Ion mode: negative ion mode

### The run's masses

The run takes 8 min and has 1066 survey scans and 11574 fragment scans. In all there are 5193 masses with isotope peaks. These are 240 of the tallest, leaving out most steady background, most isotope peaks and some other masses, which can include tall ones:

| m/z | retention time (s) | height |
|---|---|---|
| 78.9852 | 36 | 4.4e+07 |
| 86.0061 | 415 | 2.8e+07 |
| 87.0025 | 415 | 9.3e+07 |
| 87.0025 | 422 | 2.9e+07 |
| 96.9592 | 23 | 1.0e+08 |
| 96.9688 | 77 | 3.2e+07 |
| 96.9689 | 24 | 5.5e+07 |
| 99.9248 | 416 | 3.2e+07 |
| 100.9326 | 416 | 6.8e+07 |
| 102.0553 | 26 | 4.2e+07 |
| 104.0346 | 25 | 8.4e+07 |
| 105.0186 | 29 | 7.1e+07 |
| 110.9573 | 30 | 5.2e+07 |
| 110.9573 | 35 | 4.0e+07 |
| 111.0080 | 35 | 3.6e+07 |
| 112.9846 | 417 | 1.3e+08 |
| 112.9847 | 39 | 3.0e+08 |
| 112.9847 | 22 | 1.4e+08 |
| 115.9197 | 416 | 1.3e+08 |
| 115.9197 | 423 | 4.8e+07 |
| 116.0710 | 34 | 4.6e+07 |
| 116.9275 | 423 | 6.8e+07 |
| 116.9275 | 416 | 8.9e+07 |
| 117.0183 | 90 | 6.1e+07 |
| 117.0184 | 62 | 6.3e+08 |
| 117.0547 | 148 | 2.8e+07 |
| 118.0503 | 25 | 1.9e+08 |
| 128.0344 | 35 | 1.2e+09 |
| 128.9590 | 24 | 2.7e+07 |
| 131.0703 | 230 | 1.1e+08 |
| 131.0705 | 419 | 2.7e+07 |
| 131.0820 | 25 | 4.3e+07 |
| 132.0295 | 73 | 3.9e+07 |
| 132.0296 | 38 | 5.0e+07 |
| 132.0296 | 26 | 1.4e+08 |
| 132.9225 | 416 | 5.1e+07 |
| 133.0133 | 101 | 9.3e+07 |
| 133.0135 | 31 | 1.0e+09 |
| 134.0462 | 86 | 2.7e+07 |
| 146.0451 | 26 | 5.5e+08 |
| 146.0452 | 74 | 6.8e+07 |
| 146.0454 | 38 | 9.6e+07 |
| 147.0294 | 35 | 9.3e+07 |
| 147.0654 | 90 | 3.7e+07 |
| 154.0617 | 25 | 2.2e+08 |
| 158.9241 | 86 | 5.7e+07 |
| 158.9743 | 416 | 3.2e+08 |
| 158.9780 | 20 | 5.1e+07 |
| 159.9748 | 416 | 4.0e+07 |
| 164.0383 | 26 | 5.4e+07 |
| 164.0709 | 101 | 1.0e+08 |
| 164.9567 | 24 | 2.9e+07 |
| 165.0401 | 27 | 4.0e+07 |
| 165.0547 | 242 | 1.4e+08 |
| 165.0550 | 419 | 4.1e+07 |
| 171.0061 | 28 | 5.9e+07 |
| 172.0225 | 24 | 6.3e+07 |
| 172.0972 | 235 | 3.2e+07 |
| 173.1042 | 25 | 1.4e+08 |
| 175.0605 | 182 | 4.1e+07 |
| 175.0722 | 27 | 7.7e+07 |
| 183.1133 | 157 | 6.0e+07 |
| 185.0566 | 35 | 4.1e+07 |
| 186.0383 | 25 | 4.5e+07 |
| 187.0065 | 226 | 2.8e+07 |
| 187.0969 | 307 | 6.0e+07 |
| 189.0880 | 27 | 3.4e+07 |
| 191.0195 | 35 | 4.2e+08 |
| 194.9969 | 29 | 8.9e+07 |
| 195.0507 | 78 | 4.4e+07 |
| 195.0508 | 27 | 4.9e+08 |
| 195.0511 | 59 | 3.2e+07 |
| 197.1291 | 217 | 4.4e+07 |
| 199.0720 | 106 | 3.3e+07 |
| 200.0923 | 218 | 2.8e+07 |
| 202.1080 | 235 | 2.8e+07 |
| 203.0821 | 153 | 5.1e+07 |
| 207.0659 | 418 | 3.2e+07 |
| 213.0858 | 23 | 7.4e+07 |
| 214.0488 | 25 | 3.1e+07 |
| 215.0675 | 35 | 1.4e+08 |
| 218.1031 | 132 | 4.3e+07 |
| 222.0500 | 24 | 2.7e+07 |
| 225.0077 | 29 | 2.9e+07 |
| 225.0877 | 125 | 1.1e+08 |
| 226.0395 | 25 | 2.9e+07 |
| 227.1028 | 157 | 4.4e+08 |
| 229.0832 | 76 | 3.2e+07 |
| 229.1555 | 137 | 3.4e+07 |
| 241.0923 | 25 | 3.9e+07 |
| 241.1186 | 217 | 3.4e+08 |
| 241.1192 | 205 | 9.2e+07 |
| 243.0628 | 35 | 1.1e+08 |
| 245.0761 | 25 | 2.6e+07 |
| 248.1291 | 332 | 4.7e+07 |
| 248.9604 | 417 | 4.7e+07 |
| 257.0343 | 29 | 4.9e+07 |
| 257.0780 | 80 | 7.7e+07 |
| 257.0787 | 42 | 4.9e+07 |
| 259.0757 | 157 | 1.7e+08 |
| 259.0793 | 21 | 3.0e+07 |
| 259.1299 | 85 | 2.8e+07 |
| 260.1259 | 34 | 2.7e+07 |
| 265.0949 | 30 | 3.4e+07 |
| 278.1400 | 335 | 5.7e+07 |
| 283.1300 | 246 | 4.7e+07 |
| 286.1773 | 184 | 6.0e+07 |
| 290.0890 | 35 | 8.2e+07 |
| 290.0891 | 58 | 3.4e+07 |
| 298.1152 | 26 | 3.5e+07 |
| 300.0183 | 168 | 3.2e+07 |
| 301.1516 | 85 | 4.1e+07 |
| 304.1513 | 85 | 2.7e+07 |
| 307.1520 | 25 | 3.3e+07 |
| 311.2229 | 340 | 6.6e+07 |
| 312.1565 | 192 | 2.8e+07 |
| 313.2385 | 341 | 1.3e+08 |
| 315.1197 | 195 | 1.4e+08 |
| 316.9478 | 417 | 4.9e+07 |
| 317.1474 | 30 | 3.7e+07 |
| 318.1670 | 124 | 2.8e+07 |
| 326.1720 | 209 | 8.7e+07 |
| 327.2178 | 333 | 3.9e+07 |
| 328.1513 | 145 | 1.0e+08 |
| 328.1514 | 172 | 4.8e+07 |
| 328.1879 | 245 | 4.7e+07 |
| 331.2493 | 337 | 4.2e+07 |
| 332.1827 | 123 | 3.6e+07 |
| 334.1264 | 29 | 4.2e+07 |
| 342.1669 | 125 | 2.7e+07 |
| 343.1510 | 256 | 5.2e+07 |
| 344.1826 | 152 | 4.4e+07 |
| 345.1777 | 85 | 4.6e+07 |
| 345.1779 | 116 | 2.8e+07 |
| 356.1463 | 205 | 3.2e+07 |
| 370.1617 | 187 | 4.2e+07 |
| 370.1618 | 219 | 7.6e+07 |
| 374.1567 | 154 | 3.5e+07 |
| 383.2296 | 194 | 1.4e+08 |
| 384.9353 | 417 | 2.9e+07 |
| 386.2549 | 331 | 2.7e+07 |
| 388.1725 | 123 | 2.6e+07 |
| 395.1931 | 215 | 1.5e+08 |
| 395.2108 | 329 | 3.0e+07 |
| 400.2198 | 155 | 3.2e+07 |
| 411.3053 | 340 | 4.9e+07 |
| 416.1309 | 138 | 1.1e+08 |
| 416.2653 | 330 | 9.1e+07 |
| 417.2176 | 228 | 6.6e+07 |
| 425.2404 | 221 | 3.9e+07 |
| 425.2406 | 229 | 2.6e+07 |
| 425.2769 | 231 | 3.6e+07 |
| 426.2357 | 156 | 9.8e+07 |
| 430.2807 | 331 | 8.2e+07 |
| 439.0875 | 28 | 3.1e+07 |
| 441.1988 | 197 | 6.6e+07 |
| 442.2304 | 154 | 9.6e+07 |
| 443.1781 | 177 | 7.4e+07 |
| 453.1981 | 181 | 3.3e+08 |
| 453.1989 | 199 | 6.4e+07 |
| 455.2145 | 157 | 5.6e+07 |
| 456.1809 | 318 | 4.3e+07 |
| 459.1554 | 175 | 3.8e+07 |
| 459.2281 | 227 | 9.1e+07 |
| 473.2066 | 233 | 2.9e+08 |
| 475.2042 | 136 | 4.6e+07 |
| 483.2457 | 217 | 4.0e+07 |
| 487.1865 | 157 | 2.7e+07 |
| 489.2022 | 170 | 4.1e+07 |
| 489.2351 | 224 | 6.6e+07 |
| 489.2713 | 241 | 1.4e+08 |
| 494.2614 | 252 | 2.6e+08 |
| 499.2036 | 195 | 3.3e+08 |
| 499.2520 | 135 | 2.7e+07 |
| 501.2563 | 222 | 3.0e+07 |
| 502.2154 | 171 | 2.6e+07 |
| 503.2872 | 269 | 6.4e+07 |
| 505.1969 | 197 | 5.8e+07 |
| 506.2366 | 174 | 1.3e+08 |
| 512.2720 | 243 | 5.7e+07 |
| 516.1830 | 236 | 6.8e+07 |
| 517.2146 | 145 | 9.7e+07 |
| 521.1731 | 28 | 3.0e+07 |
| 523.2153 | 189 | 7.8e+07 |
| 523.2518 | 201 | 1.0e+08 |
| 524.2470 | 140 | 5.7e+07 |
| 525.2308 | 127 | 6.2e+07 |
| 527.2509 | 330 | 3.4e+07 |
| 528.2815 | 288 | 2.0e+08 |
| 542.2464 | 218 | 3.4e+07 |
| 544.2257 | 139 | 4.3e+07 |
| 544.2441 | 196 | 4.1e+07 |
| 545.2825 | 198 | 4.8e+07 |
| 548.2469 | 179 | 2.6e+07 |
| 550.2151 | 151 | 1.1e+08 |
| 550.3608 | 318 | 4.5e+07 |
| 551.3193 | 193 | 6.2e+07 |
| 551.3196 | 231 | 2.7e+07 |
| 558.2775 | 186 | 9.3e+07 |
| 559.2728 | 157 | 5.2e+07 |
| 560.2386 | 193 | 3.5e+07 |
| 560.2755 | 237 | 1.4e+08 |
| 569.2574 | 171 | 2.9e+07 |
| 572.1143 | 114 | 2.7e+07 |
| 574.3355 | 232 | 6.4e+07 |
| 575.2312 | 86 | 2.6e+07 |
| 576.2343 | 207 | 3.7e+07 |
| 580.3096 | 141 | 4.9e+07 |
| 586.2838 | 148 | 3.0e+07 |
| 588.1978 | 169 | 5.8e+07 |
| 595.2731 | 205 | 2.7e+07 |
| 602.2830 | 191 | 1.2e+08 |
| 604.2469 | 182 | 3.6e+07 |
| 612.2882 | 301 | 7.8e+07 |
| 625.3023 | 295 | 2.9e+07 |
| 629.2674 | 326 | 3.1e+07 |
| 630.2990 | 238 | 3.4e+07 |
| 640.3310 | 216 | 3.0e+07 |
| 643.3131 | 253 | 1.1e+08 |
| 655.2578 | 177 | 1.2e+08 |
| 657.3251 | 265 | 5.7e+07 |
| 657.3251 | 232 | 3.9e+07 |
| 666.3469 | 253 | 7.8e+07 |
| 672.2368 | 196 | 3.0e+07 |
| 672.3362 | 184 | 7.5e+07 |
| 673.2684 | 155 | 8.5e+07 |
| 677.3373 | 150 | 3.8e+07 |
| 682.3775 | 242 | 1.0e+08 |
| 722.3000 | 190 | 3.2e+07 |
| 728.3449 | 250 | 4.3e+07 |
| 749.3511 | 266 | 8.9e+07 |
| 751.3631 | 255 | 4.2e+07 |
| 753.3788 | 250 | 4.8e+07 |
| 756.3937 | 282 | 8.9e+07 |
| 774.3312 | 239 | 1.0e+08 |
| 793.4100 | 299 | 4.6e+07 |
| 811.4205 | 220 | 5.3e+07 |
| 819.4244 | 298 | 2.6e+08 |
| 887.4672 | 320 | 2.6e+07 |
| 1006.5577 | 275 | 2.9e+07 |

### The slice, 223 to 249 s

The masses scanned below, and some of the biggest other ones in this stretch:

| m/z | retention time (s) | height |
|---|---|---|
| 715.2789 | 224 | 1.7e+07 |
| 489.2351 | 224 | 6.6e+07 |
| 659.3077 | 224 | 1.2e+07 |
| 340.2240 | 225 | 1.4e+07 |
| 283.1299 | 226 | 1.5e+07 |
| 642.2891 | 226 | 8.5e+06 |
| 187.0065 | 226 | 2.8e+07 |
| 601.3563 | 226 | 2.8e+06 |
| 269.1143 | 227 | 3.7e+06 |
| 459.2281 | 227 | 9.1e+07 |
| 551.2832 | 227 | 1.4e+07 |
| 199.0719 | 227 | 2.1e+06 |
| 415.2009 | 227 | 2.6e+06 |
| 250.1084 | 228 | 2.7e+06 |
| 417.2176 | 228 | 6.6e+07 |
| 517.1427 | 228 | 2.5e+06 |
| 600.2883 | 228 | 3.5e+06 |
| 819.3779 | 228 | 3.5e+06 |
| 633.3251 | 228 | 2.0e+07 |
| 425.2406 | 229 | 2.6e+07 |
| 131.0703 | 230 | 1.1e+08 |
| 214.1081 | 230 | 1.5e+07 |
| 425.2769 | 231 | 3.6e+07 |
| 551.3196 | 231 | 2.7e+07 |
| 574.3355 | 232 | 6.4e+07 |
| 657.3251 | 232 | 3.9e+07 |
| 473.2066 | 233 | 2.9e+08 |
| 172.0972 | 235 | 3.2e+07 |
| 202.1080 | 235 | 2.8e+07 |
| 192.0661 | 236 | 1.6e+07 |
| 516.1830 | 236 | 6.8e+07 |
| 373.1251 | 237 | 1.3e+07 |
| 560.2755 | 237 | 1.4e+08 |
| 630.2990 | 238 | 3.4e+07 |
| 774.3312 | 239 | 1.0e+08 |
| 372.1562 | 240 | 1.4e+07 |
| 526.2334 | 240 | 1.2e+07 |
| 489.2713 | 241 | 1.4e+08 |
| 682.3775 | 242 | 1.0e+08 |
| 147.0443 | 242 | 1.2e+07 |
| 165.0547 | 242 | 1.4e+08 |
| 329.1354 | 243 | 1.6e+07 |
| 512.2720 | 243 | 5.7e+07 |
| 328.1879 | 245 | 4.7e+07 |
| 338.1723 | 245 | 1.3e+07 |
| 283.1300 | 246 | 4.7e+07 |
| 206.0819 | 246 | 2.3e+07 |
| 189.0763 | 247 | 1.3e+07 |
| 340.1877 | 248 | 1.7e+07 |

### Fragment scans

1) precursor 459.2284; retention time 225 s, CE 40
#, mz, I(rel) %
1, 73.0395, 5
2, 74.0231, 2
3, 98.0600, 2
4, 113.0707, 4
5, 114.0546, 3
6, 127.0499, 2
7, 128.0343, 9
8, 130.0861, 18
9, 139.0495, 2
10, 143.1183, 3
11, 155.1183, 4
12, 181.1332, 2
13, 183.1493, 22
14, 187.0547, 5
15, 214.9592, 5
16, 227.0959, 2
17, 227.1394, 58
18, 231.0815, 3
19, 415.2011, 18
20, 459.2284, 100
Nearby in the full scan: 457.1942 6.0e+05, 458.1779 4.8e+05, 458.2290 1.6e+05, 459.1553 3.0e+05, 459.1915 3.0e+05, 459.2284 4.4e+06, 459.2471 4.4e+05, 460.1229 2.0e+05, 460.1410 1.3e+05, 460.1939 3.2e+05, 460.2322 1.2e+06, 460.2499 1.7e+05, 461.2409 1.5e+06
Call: Ion C20H35N4O6S-, likely [M-H]- of C20H36N4O6S; structure open.

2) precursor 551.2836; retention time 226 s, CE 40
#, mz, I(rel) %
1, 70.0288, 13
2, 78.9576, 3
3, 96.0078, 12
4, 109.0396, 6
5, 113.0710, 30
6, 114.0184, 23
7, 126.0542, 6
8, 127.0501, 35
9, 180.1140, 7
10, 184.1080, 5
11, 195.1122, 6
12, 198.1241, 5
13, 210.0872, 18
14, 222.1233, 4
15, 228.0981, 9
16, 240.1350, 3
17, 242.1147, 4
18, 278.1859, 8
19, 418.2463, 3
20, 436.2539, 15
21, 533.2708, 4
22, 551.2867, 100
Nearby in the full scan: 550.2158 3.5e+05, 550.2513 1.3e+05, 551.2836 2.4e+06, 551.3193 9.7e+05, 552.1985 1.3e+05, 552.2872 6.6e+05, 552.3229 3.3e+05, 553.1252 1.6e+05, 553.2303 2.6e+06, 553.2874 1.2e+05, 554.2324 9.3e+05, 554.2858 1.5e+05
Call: Losses from the precursor: H2O to 533.2708. Small ions: 114.0184 C4H4NO3-, 113.0710 C5H9N2O-, 70.0288 C3H4NO-. Candidate ion formulas, none certain: C25H39N6O8- 0.22. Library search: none.

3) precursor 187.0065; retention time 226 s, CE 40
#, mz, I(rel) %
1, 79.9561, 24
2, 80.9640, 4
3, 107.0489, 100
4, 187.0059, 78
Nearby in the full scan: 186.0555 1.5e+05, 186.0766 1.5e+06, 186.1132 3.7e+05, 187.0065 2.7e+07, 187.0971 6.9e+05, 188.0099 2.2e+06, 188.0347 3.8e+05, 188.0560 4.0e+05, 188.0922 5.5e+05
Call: Losses from the precursor: SO3 to 107.0489. [M-H]- of C7H8O4S, probably p-Cresol sulfate, Cc1ccc(OS(=O)(=O)O)cc1. Class: Organic sulfuric acids and derivatives.
Candidates for C7H8O4S [M-H]-, with the chance of each: p-Cresol sulfate, Cc1ccc(OS(=O)(=O)O)cc1, p=74%; o-cresol sulfate, Cc1ccccc1OS(=O)(=O)O, p=5%; not listed, p=21%

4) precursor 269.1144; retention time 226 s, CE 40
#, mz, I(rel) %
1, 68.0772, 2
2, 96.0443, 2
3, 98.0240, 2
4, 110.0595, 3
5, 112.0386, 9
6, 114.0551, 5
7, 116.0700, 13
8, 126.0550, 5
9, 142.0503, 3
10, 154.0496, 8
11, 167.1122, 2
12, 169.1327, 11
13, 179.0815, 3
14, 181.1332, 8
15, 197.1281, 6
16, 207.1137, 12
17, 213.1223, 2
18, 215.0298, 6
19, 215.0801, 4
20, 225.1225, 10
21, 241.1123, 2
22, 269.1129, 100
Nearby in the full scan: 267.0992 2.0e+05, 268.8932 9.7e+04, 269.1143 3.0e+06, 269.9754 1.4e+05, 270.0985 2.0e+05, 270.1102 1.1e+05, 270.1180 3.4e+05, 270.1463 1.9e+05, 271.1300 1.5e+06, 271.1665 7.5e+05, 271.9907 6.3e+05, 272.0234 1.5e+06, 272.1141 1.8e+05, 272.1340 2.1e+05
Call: Losses from the precursor: CO2 to 225.1225, 3 H2O to 215.0801. Ion formula probably C12H17N2O5-. Another ion of the same compound would help confirm this.

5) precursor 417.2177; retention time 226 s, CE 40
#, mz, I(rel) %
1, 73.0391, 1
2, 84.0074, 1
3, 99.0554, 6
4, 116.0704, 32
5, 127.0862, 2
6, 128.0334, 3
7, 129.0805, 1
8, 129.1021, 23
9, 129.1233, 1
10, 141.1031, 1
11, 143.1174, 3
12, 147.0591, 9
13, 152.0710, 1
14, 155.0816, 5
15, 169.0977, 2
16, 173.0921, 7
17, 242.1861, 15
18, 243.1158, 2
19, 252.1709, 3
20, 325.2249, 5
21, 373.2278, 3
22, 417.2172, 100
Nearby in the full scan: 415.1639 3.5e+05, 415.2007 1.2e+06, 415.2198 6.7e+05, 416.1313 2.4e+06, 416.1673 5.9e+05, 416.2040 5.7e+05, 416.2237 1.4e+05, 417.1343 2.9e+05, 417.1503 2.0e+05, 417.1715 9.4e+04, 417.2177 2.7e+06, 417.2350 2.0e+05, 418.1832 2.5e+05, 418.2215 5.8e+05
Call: Ion C18H33N4O5S-, likely [M-H]- of C18H34N4O5S; structure open.

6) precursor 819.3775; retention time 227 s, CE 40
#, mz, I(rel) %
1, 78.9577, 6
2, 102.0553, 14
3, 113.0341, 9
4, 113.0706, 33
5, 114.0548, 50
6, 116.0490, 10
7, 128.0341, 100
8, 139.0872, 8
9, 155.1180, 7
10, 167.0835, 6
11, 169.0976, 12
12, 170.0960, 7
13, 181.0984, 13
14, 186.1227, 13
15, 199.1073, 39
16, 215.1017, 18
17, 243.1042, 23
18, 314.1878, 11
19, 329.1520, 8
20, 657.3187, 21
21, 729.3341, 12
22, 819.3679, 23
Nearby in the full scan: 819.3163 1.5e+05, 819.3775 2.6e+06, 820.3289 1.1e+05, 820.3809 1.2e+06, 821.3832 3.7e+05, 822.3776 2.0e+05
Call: Losses from the precursor: C6H10O5 to 657.3187. Small ions: 170.0960 C12H12N-, 128.0341 C5H6NO3-, 114.0548 C5H8NO2-, 113.0341 C4H5N2O2-, 102.0553 C4H8NO2-. Formula: undetermined. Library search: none.

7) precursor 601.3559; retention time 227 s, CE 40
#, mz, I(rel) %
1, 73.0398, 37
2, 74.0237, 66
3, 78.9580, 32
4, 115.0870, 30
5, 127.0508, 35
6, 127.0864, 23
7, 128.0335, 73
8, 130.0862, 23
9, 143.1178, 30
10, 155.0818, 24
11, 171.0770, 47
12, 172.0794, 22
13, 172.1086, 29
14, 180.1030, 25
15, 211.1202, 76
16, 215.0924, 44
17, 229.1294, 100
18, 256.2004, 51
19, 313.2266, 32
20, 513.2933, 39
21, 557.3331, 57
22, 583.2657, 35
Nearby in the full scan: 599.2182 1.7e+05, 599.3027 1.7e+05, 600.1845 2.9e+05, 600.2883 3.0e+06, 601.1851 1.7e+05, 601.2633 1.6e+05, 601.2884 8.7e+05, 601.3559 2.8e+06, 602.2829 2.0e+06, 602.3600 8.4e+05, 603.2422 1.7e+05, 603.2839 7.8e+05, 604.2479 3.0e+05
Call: Small ions: 115.0870 C5H11N2O-, 74.0237 C2H4NO2-, 73.0398 C2H5N2O-. Commonly read as 74.0237 (glycinate), though other structures fit. Formula: undetermined. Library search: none.

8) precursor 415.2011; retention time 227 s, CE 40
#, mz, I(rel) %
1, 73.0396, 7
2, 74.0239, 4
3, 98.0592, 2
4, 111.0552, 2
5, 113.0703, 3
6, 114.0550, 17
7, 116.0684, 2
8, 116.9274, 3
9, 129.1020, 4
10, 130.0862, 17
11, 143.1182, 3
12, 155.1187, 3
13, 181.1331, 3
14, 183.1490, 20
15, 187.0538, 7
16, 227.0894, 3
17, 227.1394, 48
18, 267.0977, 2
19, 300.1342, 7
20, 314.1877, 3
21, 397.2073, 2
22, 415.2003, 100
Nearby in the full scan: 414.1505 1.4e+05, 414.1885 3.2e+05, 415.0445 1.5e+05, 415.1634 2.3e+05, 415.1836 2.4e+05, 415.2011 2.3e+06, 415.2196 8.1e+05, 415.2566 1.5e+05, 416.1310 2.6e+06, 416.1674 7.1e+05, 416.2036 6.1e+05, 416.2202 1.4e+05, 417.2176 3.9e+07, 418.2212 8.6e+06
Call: Appears at about the same time as scan 1, whose fragments include this mass, so it may be a piece broken off in the ion source. Without that clue: Small ions: 155.1187 C8H15N2O-, 114.0550 C5H8NO2-, 74.0239 C2H4NO2-, 73.0396 C2H5N2O-. Candidate ion formulas, none certain: C26H27N2O3- 0.41. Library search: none.

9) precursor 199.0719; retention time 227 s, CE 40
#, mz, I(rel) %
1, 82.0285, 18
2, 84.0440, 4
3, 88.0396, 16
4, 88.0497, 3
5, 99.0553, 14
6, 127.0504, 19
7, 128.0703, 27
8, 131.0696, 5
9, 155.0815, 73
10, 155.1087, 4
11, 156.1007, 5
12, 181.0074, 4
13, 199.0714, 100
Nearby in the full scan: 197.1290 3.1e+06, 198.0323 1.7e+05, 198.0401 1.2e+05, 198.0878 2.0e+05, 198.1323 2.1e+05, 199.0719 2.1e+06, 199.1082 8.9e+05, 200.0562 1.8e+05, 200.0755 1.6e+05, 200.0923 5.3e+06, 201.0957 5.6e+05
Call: Composition C8H11N2O4-; not identified further. Class: Carboxylic acids and derivatives. May be an in-source fragment.

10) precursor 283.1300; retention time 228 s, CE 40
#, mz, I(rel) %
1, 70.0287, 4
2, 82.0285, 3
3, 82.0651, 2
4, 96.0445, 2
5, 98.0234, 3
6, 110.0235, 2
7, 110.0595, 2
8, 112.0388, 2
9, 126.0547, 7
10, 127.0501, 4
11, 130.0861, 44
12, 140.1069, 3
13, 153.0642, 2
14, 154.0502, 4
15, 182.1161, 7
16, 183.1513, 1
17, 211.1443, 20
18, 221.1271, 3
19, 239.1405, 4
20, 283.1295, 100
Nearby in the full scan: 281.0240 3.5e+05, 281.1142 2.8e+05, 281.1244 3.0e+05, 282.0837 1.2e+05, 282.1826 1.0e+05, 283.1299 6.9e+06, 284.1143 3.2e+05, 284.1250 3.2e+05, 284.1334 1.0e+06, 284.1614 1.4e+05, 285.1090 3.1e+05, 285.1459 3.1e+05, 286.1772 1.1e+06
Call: Ion formula probably C13H19N2O5-.

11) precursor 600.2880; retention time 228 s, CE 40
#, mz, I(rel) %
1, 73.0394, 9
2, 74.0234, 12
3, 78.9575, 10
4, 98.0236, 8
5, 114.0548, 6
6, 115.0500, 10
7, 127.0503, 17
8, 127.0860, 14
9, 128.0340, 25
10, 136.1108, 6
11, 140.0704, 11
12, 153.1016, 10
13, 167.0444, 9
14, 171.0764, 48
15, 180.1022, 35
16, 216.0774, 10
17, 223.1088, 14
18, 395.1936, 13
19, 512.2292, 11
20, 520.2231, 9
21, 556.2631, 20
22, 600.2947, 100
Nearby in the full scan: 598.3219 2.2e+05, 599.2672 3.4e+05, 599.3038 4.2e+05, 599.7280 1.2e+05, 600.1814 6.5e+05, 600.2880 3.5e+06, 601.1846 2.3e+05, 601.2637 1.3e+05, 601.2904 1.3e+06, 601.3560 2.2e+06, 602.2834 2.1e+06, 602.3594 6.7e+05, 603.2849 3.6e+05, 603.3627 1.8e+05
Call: Small ions: 128.0340 C5H6NO3-, 114.0548 C5H8NO2-, 98.0236 C4H4NO2-, 74.0234 C2H4NO2-, 73.0394 C2H5N2O-. Commonly read as 74.0234 (glycinate), though other structures fit. Formula: undetermined. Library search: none.

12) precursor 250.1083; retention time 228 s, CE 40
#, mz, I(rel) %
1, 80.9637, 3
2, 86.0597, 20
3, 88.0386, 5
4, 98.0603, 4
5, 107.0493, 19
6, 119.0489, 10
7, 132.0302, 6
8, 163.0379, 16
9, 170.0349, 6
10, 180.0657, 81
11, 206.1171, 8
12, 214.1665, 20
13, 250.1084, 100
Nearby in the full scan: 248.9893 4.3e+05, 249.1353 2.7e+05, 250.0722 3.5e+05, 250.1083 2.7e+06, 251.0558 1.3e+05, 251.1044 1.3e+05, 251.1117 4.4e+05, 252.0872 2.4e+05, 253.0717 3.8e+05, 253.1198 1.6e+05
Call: Losses from the precursor: CO2 to 206.1171. Tentatively Tyr-C4:0, CCCC(=O)NC(Cc1ccc(O)cc1)C(=O)O (C13H17NO4, [M-H]-). Class: Carboxylic acids and derivatives.
Candidates for C13H17NO4 [M-H]-, with the chance of each: Tyr-C4:0, CCCC(=O)NC(Cc1ccc(O)cc1)C(=O)O, p=67%; CC(C)C(=O)NC(Cc1ccc(O)cc1)C(=O)O, p=8%; not listed, p=25%

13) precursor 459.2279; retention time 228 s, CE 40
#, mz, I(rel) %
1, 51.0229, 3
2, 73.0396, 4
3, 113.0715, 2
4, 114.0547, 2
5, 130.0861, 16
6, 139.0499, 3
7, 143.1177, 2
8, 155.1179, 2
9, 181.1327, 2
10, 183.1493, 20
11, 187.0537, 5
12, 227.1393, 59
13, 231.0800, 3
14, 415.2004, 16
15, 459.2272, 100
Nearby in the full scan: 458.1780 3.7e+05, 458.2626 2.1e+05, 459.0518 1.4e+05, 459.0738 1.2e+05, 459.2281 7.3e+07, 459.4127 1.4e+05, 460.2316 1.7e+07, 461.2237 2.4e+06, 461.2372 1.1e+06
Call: Ion C20H35N4O6S-, likely [M-H]- of C20H36N4O6S; structure open. Class: Carboxylic acids and derivatives.

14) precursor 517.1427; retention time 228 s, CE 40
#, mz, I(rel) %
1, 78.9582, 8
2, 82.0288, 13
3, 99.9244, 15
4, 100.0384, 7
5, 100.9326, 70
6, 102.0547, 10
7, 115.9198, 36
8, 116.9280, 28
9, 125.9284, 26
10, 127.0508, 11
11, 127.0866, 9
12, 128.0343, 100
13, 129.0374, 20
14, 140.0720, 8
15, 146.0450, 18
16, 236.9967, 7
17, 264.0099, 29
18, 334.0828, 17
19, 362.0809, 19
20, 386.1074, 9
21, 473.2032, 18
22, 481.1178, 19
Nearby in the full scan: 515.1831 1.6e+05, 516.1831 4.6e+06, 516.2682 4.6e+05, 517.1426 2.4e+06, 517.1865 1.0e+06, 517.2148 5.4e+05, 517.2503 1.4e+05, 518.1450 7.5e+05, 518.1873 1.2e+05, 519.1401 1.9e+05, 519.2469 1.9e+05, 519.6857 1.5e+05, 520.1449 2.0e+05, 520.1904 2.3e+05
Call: Losses from the precursor: 2 H2O to 481.1178. Small ions: 128.0343 C5H6NO3-, 102.0547 C4H8NO2-, 82.0288 C4H4NO-. Formula: undetermined. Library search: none.

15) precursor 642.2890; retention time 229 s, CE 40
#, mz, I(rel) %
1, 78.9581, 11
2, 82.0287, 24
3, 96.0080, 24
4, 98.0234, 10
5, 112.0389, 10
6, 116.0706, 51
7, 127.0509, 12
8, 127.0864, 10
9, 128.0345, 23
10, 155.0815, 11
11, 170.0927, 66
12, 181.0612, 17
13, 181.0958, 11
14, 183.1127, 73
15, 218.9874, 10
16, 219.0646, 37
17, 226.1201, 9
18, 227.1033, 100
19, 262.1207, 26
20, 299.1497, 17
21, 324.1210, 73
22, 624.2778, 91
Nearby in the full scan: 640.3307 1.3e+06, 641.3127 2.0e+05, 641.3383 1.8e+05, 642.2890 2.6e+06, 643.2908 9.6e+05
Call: Losses from the precursor: H2O to 624.2778. Small ions: 128.0345 C5H6NO3-, 116.0706 C5H10NO2-, 96.0080 C4H2NO2-. Formula: undetermined. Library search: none.

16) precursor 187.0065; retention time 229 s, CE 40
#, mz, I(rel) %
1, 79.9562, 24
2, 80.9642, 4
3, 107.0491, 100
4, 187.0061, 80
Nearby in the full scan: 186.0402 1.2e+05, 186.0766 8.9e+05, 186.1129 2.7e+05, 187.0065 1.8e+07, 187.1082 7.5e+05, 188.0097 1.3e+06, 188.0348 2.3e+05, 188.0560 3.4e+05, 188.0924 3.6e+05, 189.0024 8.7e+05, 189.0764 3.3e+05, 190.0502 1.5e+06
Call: Losses from the precursor: SO3 to 107.0491. [M-H]- of C7H8O4S, probably p-Cresol sulfate, Cc1ccc(OS(=O)(=O)O)cc1. Class: Organic sulfuric acids and derivatives.
Candidates for C7H8O4S [M-H]-, with the chance of each: p-Cresol sulfate, Cc1ccc(OS(=O)(=O)O)cc1, p=74%; o-cresol sulfate, Cc1ccccc1OS(=O)(=O)O, p=5%; not listed, p=21%

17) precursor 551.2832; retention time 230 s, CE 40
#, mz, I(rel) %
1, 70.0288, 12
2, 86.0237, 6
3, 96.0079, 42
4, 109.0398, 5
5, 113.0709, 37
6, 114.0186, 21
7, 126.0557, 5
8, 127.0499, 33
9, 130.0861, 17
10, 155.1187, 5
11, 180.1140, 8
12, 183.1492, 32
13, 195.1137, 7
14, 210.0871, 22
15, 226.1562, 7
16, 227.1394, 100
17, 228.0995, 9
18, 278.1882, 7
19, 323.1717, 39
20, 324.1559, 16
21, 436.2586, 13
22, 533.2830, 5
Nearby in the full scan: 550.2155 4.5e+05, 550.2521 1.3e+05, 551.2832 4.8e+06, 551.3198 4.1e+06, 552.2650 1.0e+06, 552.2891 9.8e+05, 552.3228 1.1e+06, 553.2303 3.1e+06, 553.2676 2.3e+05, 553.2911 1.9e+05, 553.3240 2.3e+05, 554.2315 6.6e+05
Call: Ion C25H39N6O8-, likely [M-H]- of C25H40N6O8; structure open. A better scan would help confirm this.

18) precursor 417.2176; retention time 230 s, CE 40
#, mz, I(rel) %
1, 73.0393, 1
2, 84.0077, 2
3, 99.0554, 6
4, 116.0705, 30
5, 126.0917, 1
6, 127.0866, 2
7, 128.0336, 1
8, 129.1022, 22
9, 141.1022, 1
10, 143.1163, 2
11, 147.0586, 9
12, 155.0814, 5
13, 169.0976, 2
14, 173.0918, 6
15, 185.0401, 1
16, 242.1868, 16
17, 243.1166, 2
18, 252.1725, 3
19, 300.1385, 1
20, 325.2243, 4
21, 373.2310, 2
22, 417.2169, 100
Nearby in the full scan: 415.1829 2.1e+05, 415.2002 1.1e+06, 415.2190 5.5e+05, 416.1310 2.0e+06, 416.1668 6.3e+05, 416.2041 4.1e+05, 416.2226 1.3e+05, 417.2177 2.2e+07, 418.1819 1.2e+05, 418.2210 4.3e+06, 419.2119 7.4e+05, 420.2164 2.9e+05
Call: Ion C18H33N4O5S-, likely [M-H]- of C18H34N4O5S; structure open.

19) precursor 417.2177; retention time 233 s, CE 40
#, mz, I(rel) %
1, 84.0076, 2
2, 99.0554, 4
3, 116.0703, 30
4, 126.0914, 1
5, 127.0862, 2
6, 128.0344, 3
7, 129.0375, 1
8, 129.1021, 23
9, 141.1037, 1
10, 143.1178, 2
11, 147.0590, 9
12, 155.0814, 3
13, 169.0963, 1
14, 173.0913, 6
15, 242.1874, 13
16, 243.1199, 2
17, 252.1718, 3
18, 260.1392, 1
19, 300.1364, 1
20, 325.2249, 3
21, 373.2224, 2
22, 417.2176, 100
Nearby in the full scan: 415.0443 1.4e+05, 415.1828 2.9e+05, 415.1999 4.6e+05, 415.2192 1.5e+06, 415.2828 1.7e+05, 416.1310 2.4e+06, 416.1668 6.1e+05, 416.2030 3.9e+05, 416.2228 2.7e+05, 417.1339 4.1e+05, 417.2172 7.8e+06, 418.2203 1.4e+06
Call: Ion C18H33N4O5S-, likely [M-H]- of C18H34N4O5S; structure open.

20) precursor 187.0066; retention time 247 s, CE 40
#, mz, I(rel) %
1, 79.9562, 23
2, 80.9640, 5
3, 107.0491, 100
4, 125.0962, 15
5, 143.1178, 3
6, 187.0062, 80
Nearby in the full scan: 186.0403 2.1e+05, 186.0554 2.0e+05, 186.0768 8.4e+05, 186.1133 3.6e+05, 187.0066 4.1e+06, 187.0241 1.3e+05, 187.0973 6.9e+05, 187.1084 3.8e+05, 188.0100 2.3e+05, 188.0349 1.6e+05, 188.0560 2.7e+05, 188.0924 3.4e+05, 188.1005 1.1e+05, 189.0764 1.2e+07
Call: Losses from the precursor: SO3 to 107.0491. [M-H]- of C7H8O4S, probably p-Cresol sulfate, Cc1ccc(OS(=O)(=O)O)cc1. Class: Organic sulfuric acids and derivatives.
Candidates for C7H8O4S [M-H]-, with the chance of each: p-Cresol sulfate, Cc1ccc(OS(=O)(=O)O)cc1, p=72%; o-cresol sulfate, Cc1ccccc1OS(=O)(=O)O, p=5%; not listed, p=23%

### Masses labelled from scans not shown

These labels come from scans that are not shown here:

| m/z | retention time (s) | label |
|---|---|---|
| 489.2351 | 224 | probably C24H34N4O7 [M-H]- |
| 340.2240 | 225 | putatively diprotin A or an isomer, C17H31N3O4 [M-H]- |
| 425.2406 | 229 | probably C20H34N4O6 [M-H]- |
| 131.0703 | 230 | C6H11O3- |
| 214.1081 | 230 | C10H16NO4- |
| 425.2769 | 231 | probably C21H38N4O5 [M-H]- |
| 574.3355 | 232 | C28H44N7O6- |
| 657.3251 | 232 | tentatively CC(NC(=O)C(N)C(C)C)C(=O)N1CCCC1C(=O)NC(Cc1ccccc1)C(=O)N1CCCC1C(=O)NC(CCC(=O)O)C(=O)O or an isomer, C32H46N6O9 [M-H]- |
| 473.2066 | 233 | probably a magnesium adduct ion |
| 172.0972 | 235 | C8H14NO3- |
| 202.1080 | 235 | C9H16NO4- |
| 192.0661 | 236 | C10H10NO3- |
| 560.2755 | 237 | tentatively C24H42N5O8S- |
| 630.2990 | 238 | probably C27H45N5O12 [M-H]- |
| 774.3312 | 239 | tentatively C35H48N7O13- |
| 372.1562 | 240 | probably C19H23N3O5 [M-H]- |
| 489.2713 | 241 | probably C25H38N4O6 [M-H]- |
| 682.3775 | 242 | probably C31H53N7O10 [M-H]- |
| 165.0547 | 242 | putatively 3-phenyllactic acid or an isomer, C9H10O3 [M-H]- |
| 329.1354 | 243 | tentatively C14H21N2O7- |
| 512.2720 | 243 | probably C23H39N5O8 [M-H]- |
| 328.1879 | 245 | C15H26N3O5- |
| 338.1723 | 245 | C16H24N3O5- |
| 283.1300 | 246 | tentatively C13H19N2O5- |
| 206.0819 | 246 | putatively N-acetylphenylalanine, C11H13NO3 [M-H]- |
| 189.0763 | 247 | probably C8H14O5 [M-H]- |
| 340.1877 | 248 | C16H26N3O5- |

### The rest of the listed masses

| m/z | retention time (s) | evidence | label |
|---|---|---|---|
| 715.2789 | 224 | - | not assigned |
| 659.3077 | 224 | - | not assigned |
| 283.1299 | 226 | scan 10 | tentatively C13H19N2O5- |
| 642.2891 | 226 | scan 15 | not assigned |
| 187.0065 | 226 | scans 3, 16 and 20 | likely p-Cresol sulfate, C7H8O4S [M-H]- |
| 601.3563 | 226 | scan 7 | not assigned |
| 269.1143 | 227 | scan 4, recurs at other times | tentatively C12H17N2O5- (perhaps background, or a peak's tail) |
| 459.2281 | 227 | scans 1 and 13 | probably C20H36N4O6S [M-H]- |
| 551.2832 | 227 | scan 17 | probably C25H40N6O8 [M-H]- |
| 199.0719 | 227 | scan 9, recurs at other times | C8H11N2O4- (perhaps background, or a peak's tail) |
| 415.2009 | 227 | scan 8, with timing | probably an in-source fragment of the molecule that gives 459.2281 (C20H36N4O6S) |
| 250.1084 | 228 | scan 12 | tentatively Tyr-C4:0, C13H17NO4 [M-H]- |
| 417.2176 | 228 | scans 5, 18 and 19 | probably C18H34N4O5S [M-H]- |
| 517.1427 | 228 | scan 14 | not assigned |
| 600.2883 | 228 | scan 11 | not assigned |
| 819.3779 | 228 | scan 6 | not assigned |
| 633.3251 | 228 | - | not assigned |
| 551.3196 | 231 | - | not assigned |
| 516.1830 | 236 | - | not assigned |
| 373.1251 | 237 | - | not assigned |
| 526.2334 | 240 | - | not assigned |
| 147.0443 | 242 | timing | probably [M-H-H2O]- of the molecule that gives 165.0547 (putatively 3-phenyllactic acid or an isomer) |

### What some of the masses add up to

- At 227 s, 2 masses probably come from one molecule, C20H36N4O6S: 459.2281 [M-H]- and 415.2009 fragment.
- At 242 s, 2 masses probably come from one molecule, putatively 3-phenyllactic acid or an isomer (C9H10O3): 165.0547 [M-H]- and 147.0443 [M-H-H2O]-.